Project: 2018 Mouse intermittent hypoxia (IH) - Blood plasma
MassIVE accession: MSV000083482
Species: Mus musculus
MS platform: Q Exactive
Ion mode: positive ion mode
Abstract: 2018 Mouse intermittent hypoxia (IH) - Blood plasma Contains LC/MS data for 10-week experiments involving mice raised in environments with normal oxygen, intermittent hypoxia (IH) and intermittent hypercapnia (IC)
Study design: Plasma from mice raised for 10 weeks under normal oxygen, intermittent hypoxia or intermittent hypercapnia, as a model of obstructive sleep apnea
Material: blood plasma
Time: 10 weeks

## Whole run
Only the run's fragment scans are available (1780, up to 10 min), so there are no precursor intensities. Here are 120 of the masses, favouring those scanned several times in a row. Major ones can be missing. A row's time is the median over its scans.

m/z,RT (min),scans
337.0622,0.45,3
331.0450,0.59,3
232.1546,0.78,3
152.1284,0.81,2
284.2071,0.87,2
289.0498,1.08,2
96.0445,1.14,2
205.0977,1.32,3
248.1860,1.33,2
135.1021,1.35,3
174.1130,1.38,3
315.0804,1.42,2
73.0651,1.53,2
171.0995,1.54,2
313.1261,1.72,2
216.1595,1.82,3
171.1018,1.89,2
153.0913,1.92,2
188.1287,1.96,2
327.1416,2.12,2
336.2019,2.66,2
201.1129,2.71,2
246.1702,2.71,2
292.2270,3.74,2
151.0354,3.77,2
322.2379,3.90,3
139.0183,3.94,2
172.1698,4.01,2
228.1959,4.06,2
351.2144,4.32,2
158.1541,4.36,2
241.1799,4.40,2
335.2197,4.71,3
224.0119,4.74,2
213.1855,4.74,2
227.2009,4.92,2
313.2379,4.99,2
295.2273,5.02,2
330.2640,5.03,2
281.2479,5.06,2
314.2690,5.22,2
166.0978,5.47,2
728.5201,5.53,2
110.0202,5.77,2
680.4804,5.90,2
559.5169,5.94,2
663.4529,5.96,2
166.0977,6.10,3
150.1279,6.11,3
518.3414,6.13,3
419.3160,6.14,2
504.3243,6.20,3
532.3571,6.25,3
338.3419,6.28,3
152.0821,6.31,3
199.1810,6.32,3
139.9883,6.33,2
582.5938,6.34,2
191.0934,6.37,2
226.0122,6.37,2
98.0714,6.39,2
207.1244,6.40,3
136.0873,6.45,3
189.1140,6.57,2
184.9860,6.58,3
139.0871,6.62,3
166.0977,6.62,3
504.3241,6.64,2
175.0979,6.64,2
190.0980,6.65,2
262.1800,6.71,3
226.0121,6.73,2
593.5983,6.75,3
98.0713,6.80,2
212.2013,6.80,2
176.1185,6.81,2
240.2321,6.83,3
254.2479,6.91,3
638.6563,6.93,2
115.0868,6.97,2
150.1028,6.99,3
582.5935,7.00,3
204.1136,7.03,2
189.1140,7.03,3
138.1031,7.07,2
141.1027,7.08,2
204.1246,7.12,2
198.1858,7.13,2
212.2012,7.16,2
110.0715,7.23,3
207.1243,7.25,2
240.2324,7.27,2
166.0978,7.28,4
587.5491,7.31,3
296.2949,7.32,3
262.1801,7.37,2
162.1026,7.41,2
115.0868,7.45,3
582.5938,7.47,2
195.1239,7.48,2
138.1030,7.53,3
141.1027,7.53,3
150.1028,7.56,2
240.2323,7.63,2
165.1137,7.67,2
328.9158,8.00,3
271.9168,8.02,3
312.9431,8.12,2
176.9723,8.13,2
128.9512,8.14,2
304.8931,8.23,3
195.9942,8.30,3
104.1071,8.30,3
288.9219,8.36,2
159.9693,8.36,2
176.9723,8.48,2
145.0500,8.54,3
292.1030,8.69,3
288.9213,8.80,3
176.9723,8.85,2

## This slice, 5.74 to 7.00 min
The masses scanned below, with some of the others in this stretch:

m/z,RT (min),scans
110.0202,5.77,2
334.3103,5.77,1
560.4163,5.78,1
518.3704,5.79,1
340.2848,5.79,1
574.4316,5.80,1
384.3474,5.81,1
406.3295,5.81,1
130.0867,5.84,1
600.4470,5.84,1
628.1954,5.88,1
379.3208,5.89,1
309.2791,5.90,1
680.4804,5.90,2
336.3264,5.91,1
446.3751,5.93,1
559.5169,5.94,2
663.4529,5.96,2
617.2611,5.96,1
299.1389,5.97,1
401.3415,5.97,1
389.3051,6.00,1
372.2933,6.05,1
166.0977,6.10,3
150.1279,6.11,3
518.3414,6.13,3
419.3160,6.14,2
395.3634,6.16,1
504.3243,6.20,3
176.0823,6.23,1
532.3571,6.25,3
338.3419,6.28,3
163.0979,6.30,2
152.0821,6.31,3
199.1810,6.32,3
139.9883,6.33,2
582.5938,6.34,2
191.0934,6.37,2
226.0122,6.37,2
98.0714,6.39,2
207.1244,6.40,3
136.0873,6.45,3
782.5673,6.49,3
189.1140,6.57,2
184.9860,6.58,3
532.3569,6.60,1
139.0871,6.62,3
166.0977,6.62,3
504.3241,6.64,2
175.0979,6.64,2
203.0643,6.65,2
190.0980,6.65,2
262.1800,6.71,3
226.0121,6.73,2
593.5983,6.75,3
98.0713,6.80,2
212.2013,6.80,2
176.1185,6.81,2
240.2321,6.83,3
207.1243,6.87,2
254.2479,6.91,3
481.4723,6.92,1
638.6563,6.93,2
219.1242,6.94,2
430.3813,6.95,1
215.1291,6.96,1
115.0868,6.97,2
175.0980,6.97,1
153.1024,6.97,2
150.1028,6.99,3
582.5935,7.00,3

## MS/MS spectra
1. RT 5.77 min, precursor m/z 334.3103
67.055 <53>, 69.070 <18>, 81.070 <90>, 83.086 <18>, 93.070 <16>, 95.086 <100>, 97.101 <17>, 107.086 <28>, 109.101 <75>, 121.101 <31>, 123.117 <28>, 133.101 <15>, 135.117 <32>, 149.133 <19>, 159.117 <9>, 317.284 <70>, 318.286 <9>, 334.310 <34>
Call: Ion formula C22H40NO+; adduct and structure open.
Peak assignments: 67.055 C5H7+; 69.070 C5H9+; 81.070 C6H9+; 83.086 C6H11+; 93.070 C7H9+; 95.086 C7H11+; 97.101 C7H13+; 107.086 C8H11+; 109.101 C8H13+; 121.101 C9H13+; 123.117 C9H15+; 133.101 C10H13+; 135.117 C10H15+; 149.133 C11H17+; 159.117 C12H15+; 317.284 C22H37O+ loss of NH3; 334.310 precursor

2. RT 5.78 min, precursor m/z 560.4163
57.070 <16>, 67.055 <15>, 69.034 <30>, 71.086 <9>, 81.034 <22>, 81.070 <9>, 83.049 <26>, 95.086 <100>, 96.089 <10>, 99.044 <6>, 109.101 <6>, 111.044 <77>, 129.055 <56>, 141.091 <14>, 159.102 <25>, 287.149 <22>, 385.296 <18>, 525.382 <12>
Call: Ion C30H58NO8+, likely [M+NH4]+ of C30H54O8; structure open.
Peak assignments: 57.070 C4H9+; 67.055 C5H7+; 69.034 C4H5O+; 71.086 C5H11+; 81.034 C5H5O+; 81.070 C6H9+; 83.049 C5H7O+; 95.086 C7H11+; 99.044 C5H7O2+; 109.101 C8H13+; 111.044 C6H7O2+; 129.055 C6H9O3+; 141.091 C8H13O2+; 159.102 C8H15O3+; 287.149 C14H23O6+; 385.296 C22H41O5+; 525.382 C30H53O7+ loss of H2O + NH3

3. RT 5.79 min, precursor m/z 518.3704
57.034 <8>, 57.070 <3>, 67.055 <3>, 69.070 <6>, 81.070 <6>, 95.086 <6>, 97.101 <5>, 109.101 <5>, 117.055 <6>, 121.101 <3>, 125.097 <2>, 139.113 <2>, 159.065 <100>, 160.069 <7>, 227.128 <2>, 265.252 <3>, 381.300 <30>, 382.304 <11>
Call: Ion C27H52NO8+, likely [M+NH4]+ of C27H48O8; structure open.
Peak assignments: 57.034 C3H5O+; 69.070 C5H9+; 81.070 C6H9+; 95.086 C7H11+; 97.101 C7H13+; 109.101 C8H13+; 117.055 C5H9O3+; 159.065 C7H11O4+; 381.300 C23H41O4+
Ranked candidates for C27H48O8 [M+NH4]+: 2,3-diacetyloxypropyl 12-acetyloxyoctadecanoate, CCCCCCC(CCCCCCCCCCC(=O)OCC(COC(C)=O)OC(C)=O)OC(C)=O, p=45%; 1,3-diacetyloxypropan-2-yl 12-acetyloxyoctadecanoate, CCCCCCC(CCCCCCCCCCC(=O)OC(COC(C)=O)COC(C)=O)OC(C)=O, p=7%; CCCCCCCC(CCCCCCCCCC(=O)OCC(COC(C)=O)OC(C)=O)OC(C)=O, p=6%; 2,3-diacetyloxypropyl 9-acetyloxyoctadecanoate, CCCCCCCCCC(CCCCCCCC(=O)OCC(COC(C)=O)OC(C)=O)OC(C)=O, p=4%; 1,3-diacetyloxypropan-2-yl 10-acetyloxyoctadecanoate, CCCCCCCCC(CCCCCCCCC(=O)OC(COC(C)=O)COC(C)=O)OC(C)=O, p=3%; none of these, p=35%

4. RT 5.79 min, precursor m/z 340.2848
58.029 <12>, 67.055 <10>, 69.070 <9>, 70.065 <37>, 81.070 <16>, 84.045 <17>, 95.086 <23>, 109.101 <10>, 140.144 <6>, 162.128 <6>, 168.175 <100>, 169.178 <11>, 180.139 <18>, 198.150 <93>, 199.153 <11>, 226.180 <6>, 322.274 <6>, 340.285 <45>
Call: Ion formula C20H38NO3+; adduct and structure open.
Peak assignments: 58.029 C2H4NO+; 67.055 C5H7+; 69.070 C5H9+; 70.065 C4H8N+; 81.070 C6H9+; 84.045 C4H6NO+; 95.086 C7H11+; 109.101 C8H13+; 140.144 C9H18N+; 162.128 C11H16N+; 168.175 C11H22N+; 180.139 C11H18NO+; 198.150 C11H20NO2+; 226.180 C13H24NO2+; 322.274 C20H36NO2+ loss of H2O; 340.285 precursor

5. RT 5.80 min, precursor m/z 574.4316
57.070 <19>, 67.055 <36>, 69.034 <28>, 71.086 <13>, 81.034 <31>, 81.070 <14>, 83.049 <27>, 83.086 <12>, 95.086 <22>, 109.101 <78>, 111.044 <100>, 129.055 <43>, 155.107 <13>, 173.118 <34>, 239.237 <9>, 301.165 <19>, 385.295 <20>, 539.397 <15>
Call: Ion C31H60NO8+, likely [M+NH4]+ of C31H56O8; structure open.
Peak assignments: 57.070 C4H9+; 67.055 C5H7+; 69.034 C4H5O+; 71.086 C5H11+; 81.034 C5H5O+; 81.070 C6H9+; 83.049 C5H7O+; 83.086 C6H11+; 95.086 C7H11+; 109.101 C8H13+; 111.044 C6H7O2+; 129.055 C6H9O3+; 155.107 C9H15O2+; 173.118 C9H17O3+; 239.237 C16H31O+; 301.165 C15H25O6+; 385.295 C22H41O5+; 539.397 C31H55O7+ loss of H2O + NH3

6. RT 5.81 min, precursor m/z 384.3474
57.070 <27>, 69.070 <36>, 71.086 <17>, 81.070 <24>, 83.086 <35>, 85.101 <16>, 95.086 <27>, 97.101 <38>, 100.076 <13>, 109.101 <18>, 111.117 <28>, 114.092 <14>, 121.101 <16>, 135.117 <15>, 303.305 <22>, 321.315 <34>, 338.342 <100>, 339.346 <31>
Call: Ion C23H46NO3+, likely [M+H]+ of C23H45NO3; structure open.
Peak assignments: 57.070 C4H9+; 69.070 C5H9+; 71.086 C5H11+; 81.070 C6H9+; 83.086 C6H11+; 85.101 C6H13+; 95.086 C7H11+; 97.101 C7H13+; 100.076 C5H10NO+; 109.101 C8H13+; 111.117 C8H15+; 114.092 C6H12NO+; 121.101 C9H13+; 135.117 C10H15+; 303.305 C22H39+; 321.315 C22H41O+ loss of CH5NO2; 338.342 C22H44NO+ loss of CH2O2

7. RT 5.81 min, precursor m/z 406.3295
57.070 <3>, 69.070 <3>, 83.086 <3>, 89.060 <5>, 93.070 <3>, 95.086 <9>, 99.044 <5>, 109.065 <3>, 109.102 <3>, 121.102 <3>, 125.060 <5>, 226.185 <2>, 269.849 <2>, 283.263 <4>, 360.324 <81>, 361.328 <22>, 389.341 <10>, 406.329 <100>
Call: Elutes with scan 6, and the two masses fit one molecule, C23H45NO3, as [M+H]+ there and [M+Na]+ here. So this ion is probably C23H45NNaO3+.
Peak assignments: 57.070 C4H9+; 69.070 C5H9+; 95.086 C7H11+; 99.044 C5H7O2+; 125.060 C7H9O2+; 283.263 C18H35O2+; 360.324 C22H43NNaO+ loss of CH2O2; 406.329 precursor

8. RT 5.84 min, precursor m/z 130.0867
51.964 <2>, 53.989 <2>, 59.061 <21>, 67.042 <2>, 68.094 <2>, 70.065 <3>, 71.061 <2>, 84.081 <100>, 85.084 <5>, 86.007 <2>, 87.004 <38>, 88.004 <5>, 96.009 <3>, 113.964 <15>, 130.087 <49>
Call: Ion C6H12NO2+, likely [M+H]+ of C6H11NO2; structure open. Likely class: Carboxylic acids and derivatives.
Peak assignments: 84.081 C5H10N+ loss of CH2O2; 130.087 precursor
Ranked candidates for C6H11NO2 [M+H]+: Pipecolic acid, O=C(O)C1CCCCN1, p=30%; none of these, p=70%

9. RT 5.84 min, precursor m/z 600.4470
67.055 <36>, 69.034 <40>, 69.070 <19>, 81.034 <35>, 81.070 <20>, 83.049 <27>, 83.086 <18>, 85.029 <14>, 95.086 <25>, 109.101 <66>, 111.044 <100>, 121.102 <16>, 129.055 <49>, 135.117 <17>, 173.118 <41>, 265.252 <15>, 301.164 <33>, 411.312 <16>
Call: Ion C33H62NO8+, likely [M+NH4]+ of C33H58O8; structure open.
Peak assignments: 67.055 C5H7+; 69.034 C4H5O+; 69.070 C5H9+; 81.034 C5H5O+; 81.070 C6H9+; 83.049 C5H7O+; 83.086 C6H11+; 85.029 C4H5O2+; 95.086 C7H11+; 109.101 C8H13+; 111.044 C6H7O2+; 121.102 C9H13+; 129.055 C6H9O3+; 135.117 C10H15+; 173.118 C9H17O3+; 265.252 C18H33O+; 301.164 C15H25O6+; 411.312 C24H43O5+

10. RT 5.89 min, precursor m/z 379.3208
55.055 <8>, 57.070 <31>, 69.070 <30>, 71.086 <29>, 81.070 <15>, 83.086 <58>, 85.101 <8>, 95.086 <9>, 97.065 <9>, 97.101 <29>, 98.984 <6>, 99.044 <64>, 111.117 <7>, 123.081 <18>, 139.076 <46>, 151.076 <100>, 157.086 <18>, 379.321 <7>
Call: Ion formula C24H43O3+; adduct and structure open.
Peak assignments: 55.055 C4H7+; 57.070 C4H9+; 69.070 C5H9+; 71.086 C5H11+; 81.070 C6H9+; 83.086 C6H11+; 85.101 C6H13+; 95.086 C7H11+; 97.065 C6H9O+; 97.101 C7H13+; 99.044 C5H7O2+; 111.117 C8H15+; 123.081 C8H11O+; 139.076 C8H11O2+; 151.076 C9H11O2+; 157.086 C8H13O3+; 379.321 precursor

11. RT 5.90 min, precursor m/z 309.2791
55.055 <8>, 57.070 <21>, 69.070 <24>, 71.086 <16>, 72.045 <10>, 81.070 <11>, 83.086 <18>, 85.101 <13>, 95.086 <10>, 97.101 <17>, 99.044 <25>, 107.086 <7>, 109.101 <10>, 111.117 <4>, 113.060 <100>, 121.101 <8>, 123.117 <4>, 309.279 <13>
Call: Ion formula C20H37O2+; adduct and structure open.
Peak assignments: 55.055 C4H7+; 57.070 C4H9+; 69.070 C5H9+; 71.086 C5H11+; 81.070 C6H9+; 83.086 C6H11+; 85.101 C6H13+; 95.086 C7H11+; 97.101 C7H13+; 99.044 C5H7O2+; 107.086 C8H11+; 109.101 C8H13+; 113.060 C6H9O2+; 121.101 C9H13+; 123.117 C9H15+; 309.279 precursor

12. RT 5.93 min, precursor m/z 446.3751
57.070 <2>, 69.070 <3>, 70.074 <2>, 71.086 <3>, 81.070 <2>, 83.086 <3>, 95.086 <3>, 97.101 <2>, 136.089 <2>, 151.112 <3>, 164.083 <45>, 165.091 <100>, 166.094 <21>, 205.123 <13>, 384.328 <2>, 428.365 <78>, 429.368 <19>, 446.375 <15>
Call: Level 4: C27H47N3O2 | [M+H]+.
Peak assignments: 164.083 C10H12O2+•; 165.091 C10H13O2+; 205.123 C13H17O2+; 428.365 C27H46N3O+ loss of H2O; 446.375 precursor

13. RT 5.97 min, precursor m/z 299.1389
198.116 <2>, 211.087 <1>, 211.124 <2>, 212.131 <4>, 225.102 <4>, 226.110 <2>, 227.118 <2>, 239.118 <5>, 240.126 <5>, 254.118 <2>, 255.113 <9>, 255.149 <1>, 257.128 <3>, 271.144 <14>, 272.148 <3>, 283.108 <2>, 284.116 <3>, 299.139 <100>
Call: Best ion formula, uncertain: C17H19N2O3+.
Peak assignments: 198.116 C13H14N2+•; 211.087 C13H11N2O+ loss of C4H8O2; 211.124 C14H15N2+ loss of C3H4O3; 212.131 C14H16N2+•; 225.102 C14H13N2O+ loss of C3H6O2; 226.110 C14H14N2O+•; 227.118 C14H15N2O+ loss of C3H4O2; 239.118 C15H15N2O+ loss of C2H4O2; 240.126 C15H16N2O+•; 254.118 C16H16NO2+ loss of CH3NO; 255.113 C15H15N2O2+ loss of C2H4O; 255.149 C16H19N2O+ loss of CO2; 257.128 C15H17N2O2+ loss of C2H2O; 271.144 C16H19N2O2+ loss of CO; 283.108 C16H15N2O3+ loss of CH4; 284.116 C16H16N2O3+•; 299.139 precursor

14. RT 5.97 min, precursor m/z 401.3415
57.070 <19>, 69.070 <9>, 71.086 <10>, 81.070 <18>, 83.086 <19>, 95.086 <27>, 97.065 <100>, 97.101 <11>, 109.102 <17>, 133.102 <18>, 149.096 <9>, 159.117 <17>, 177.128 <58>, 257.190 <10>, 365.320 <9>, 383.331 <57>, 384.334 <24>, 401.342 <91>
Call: Level 3: C27H44O2 | [M+H]+ | 7-alpha-hydroxy-4-cholesten-3-one or isomer | CC(C)CCCC(C)C1CCC2C3C(O)CC4=CC(=O)CCC4(C)C3CCC12C Alternative with the same formula: 7alpha-Hydroxy-4-cholesten-3-one (CC(C)CCCC(C)C1CCC2C3C(O)C=C4CC(=O)CCC4(C)C3CCC12C). Belongs to Lipids and lipid-like molecules / Steroids and steroid derivatives.
Peak assignments: 71.086 C5H11+; 81.070 C6H9+; 83.086 C6H11+; 95.086 C7H11+; 97.065 C6H9O+; 109.102 C8H13+; 149.096 C10H13O+; 177.128 C12H17O+; 257.190 C18H25O+; 365.320 C27H41+ loss of 2 H2O; 383.331 C27H43O+ loss of H2O; 401.342 precursor

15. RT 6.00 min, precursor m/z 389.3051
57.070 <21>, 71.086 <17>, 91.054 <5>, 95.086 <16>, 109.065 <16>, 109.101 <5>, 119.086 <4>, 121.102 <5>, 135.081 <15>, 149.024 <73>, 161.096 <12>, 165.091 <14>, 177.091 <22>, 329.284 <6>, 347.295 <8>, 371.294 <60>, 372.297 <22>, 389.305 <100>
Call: Ion C25H41O3+, likely [M+H]+ of C25H40O3; structure open.
Peak assignments: 57.070 C4H9+; 71.086 C5H11+; 91.054 C7H7+; 95.086 C7H11+; 109.065 C7H9O+; 109.101 C8H13+; 119.086 C9H11+; 121.102 C9H13+; 135.081 C9H11O+; 149.024 C8H5O3+; 161.096 C11H13O+; 165.091 C10H13O2+; 177.091 C11H13O2+; 329.284 C23H37O+ loss of C2H4O2; 347.295 C23H39O2+ loss of C2H2O; 371.294 C25H39O2+ loss of H2O; 389.305 precursor

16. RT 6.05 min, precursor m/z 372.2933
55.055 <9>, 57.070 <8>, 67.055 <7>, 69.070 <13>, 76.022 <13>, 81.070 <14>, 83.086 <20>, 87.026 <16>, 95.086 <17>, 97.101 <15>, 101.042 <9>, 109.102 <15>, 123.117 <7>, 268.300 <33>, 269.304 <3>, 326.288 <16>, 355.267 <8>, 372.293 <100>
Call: Ion formula C21H42NO2S+; adduct and structure open. Likely class: Carboxylic acids and derivatives.
Peak assignments: 55.055 C4H7+; 57.070 C4H9+; 67.055 C5H7+; 69.070 C5H9+; 76.022 C2H6NS+; 81.070 C6H9+; 83.086 C6H11+; 87.026 C4H7S+; 95.086 C7H11+; 97.101 C7H13+; 101.042 C5H9S+; 109.102 C8H13+; 123.117 C9H15+; 268.300 C18H38N+; 326.288 C20H40NS+ loss of CH2O2; 355.267 C21H39O2S+ loss of NH3; 372.293 precursor

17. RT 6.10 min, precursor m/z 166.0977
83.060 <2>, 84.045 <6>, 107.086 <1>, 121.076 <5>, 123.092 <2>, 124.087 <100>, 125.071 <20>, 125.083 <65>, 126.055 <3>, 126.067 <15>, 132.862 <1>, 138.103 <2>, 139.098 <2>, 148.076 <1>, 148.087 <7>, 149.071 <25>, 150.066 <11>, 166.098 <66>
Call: Ion formula C8H12N3O+; adduct and structure open.
Peak assignments: 84.045 C4H6NO+ loss of C4H6N2; 121.076 C7H9N2+ loss of CH3NO; 124.087 C6H10N3+ loss of C2H2O; 125.071 C6H9N2O+ loss of C2H3N; 126.067 C5H8N3O+ loss of C3H4; 148.087 C8H10N3+ loss of H2O; 149.071 C8H9N2O+ loss of NH3; 150.066 C7H8N3O+ loss of CH4; 166.098 precursor

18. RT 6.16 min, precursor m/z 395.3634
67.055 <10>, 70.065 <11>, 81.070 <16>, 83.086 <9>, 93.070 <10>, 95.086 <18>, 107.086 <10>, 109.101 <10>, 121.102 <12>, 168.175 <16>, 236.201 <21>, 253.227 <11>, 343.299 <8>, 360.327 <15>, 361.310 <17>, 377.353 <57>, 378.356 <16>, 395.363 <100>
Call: Best ion formula, uncertain: C24H47N2O2+.
Peak assignments: 67.055 C5H7+; 70.065 C4H8N+; 81.070 C6H9+; 83.086 C6H11+; 93.070 C7H9+; 95.086 C7H11+; 107.086 C8H11+; 109.101 C8H13+; 121.102 C9H13+; 168.175 C11H22N+; 236.201 C15H26NO+; 360.327 C24H42NO+ loss of H2O + NH3; 377.353 C24H45N2O+ loss of H2O; 395.363 precursor

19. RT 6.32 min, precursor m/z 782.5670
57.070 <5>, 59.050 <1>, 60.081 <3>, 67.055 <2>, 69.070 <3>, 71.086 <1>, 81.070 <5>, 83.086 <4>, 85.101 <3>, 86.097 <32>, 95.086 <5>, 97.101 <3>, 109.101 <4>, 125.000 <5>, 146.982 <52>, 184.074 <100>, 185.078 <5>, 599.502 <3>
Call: Ion formula C42H82NNaO8P+; adduct and structure open. Likely class: Glycerophospholipids.
Peak assignments: 57.070 C4H9+; 81.070 C6H9+; 83.086 C6H11+; 86.097 C5H12N+; 95.086 C7H11+; 146.982 C2H5NaO4P+

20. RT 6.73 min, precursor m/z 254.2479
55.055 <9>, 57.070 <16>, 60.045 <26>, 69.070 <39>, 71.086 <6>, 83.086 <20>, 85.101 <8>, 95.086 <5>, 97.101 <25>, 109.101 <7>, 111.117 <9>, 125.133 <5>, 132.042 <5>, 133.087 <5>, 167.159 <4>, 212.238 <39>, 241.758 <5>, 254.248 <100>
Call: Ion C16H32NO+, likely [M+H]+ of C16H31NO; structure open.
Peak assignments: 55.055 C4H7+; 57.070 C4H9+; 60.045 C2H6NO+; 69.070 C5H9+; 71.086 C5H11+; 83.086 C6H11+; 85.101 C6H13+; 95.086 C7H11+; 97.101 C7H13+; 109.101 C8H13+; 111.117 C8H15+; 125.133 C9H17+; 212.238 C14H30N+ loss of C2H2O; 254.248 precursor

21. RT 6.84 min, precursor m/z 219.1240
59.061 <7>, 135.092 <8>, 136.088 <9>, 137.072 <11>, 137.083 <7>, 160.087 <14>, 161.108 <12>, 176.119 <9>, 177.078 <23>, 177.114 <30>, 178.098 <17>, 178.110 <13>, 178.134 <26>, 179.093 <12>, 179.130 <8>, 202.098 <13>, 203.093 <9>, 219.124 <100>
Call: Ion formula C11H15N4O+; adduct and structure open.
Peak assignments: 59.061 C2H7N2+; 135.092 C8H11N2+ loss of C3H4N2O; 136.088 C7H10N3+ loss of C4H5NO; 137.072 C7H9N2O+ loss of C4H6N2; 137.083 C6H9N4+ loss of C5H6O; 160.087 C9H10N3+ loss of C2H5NO; 161.108 C10H13N2+ loss of CH2N2O; 176.119 C10H14N3+ loss of HNCO; 177.078 C8H9N4O+ loss of C3H6; 178.098 C9H12N3O+ loss of C2H3N; 178.110 C10H14N2O+•; 179.093 C8H11N4O+ loss of C3H4; 202.098 C11H12N3O+ loss of NH3; 203.093 C10H11N4O+ loss of CH4; 219.124 precursor

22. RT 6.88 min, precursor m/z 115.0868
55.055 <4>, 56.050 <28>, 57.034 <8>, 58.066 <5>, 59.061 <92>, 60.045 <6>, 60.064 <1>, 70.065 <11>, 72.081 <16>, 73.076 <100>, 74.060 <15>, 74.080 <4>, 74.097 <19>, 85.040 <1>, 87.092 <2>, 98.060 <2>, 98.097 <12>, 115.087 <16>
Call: Ion C5H11N2O+, likely [M+H]+ of C5H10N2O; structure open.
Peak assignments: 55.055 C4H7+ loss of CH4N2O; 56.050 C3H6N+ loss of C2H5NO; 57.034 C3H5O+ loss of C2H6N2; 58.066 C3H8N+ loss of C2H3NO; 59.061 C2H7N2+ loss of C3H4O; 60.045 C2H6NO+ loss of C3H5N; 70.065 C4H8N+ loss of CH3NO; 72.081 C4H10N+ loss of HNCO; 73.076 C3H9N2+ loss of C2H2O; 74.060 C3H8NO+ loss of C2H3N; 115.087 precursor

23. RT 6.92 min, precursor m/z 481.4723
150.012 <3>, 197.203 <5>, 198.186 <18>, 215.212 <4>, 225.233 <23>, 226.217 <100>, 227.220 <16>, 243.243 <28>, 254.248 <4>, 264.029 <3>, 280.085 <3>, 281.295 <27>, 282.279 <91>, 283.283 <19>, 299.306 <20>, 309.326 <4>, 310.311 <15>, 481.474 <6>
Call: Ion C30H61N2O2+, likely [M+H]+ of C30H60N2O2; structure open.
Peak assignments: 197.203 C12H25N2+; 198.186 C12H24NO+; 225.233 C14H29N2+; 226.217 C14H28NO+; 243.243 C14H31N2O+; 281.295 C18H37N2+; 282.279 C18H36NO+; 299.306 C18H39N2O+; 309.326 C20H41N2+; 310.311 C20H40NO+; 481.474 precursor
Ranked candidates for C30H60N2O2 [M+H]+: CCCCCCCCCCCCCCCC(=O)NCCNC(=O)CCCCCCCCCCC (in silico), p=18%; none of these, p=82%

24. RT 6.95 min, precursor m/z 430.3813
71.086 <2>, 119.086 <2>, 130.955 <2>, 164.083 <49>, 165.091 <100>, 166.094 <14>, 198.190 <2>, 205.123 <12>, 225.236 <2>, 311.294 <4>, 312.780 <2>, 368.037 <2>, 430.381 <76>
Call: Candidate ion formulas, none certain: C25H53NO2P+, score 0.19.

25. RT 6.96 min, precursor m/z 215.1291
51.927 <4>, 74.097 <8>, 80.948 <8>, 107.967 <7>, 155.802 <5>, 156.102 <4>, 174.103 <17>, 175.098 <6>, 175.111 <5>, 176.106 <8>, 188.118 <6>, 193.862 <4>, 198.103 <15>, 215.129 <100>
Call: Ion formula C12H15N4+; adduct and structure open.
Peak assignments: 174.103 C10H12N3+ loss of C2H3N; 175.098 C9H11N4+ loss of C3H4; 175.111 C10H13N3+•; 176.106 C9H12N4+•; 188.118 C11H14N3+ loss of HCN; 198.103 C12H12N3+ loss of NH3; 215.129 precursor

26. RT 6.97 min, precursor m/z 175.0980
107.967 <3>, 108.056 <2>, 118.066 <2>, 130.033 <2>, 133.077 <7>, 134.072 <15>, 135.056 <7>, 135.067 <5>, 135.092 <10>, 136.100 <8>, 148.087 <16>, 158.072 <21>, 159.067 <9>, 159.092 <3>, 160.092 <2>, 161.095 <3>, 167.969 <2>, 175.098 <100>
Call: Best ion formula, uncertain: C9H11N4+.
Peak assignments: 108.056 C5H6N3+ loss of C4H5N; 118.066 C8H8N+ loss of CH3N3; 133.077 C8H9N2+ loss of CH2N2; 134.072 C7H8N3+ loss of C2H3N; 135.067 C6H7N4+ loss of C3H4; 135.092 C8H11N2+ loss of CN2; 148.087 C8H10N3+ loss of HCN; 158.072 C9H8N3+ loss of NH3; 159.067 C8H7N4+ loss of CH4; 175.098 precursor

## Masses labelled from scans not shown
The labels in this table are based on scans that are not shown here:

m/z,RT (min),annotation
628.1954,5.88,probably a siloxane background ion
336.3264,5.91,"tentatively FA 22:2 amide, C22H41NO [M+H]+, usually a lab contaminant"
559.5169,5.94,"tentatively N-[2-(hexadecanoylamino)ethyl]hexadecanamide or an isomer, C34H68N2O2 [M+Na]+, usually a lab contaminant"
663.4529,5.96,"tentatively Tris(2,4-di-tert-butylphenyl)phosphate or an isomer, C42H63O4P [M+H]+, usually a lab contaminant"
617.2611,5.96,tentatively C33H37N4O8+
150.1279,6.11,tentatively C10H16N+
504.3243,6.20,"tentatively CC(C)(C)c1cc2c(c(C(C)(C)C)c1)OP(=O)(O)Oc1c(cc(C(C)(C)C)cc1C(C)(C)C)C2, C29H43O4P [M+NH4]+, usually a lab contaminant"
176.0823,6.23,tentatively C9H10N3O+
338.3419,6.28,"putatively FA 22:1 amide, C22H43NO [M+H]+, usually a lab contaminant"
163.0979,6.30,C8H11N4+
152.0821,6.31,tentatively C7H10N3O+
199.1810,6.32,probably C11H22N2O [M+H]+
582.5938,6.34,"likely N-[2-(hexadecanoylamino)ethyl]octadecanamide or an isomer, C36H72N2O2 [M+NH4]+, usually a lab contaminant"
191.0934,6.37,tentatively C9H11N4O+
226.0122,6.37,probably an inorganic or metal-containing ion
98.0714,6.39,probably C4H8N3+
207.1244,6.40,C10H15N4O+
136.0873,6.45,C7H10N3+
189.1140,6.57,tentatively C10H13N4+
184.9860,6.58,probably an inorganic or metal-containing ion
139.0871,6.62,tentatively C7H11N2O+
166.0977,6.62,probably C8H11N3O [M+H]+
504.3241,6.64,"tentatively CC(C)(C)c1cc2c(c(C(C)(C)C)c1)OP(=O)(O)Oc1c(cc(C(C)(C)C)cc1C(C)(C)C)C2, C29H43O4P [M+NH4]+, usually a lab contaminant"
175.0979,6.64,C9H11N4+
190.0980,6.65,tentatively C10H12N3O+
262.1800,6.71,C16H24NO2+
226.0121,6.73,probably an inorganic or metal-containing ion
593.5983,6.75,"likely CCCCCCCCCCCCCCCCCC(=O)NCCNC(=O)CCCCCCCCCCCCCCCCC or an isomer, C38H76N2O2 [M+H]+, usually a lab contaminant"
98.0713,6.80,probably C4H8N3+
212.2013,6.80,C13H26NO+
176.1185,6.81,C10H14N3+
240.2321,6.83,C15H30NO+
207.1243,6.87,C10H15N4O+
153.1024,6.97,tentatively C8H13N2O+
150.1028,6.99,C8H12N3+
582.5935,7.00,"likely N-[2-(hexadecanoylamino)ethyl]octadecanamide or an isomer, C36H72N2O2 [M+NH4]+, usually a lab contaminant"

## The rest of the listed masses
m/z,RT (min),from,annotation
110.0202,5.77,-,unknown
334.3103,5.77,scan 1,C22H40NO+
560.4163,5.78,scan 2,probably C30H54O8 [M+NH4]+
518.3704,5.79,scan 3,probably C27H48O8 [M+NH4]+
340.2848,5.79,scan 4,C20H38NO3+
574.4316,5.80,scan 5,probably C31H56O8 [M+NH4]+
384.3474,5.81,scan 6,probably C23H45NO3 [M+H]+
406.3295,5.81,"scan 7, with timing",probably [M+Na]+ of the molecule that gives 384.3474 (C23H45NO3)
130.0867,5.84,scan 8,probably C6H11NO2 [M+H]+
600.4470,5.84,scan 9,probably C33H58O8 [M+NH4]+
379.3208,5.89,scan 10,C24H43O3+
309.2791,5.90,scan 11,C20H37O2+
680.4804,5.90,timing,"probably [M+NH4]+ of the molecule that gives 663.4529 (tentatively Tris(2,4-di-tert-butylphenyl)phosphate or an isomer), usually a lab contaminant"
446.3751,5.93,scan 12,probably C27H47N3O2 [M+H]+
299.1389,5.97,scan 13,tentatively C17H19N2O3+
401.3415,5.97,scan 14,"tentatively 7-alpha-hydroxy-4-cholesten-3-one or an isomer, C27H44O2 [M+H]+"
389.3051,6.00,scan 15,probably C25H40O3 [M+H]+
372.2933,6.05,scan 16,C21H42NO2S+
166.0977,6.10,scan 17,C8H12N3O+
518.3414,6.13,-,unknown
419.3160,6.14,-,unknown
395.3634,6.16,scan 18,tentatively C24H47N2O2+
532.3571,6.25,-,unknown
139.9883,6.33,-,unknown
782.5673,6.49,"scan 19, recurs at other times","C42H82NNaO8P+ (perhaps background, or a peak's tail)"
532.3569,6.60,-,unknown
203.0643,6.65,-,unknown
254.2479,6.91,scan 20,probably C16H31NO [M+H]+
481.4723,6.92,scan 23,probably C30H60N2O2 [M+H]+
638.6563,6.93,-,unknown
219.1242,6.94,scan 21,C11H15N4O+
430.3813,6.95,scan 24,unknown
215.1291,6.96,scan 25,C12H15N4+
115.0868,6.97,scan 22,probably C5H10N2O [M+H]+
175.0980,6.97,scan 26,tentatively C9H11N4+

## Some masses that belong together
- At 5.81 min, 2 masses probably come from one molecule, C23H45NO3: 384.3474 [M+H]+ and 406.3295 [M+Na]+.
- At 5.96 min, 2 masses probably come from one molecule, tentatively Tris(2,4-di-tert-butylphenyl)phosphate or an isomer (C42H63O4P), usually a lab contaminant: 663.4529 [M+H]+ and 680.4804 [M+NH4]+.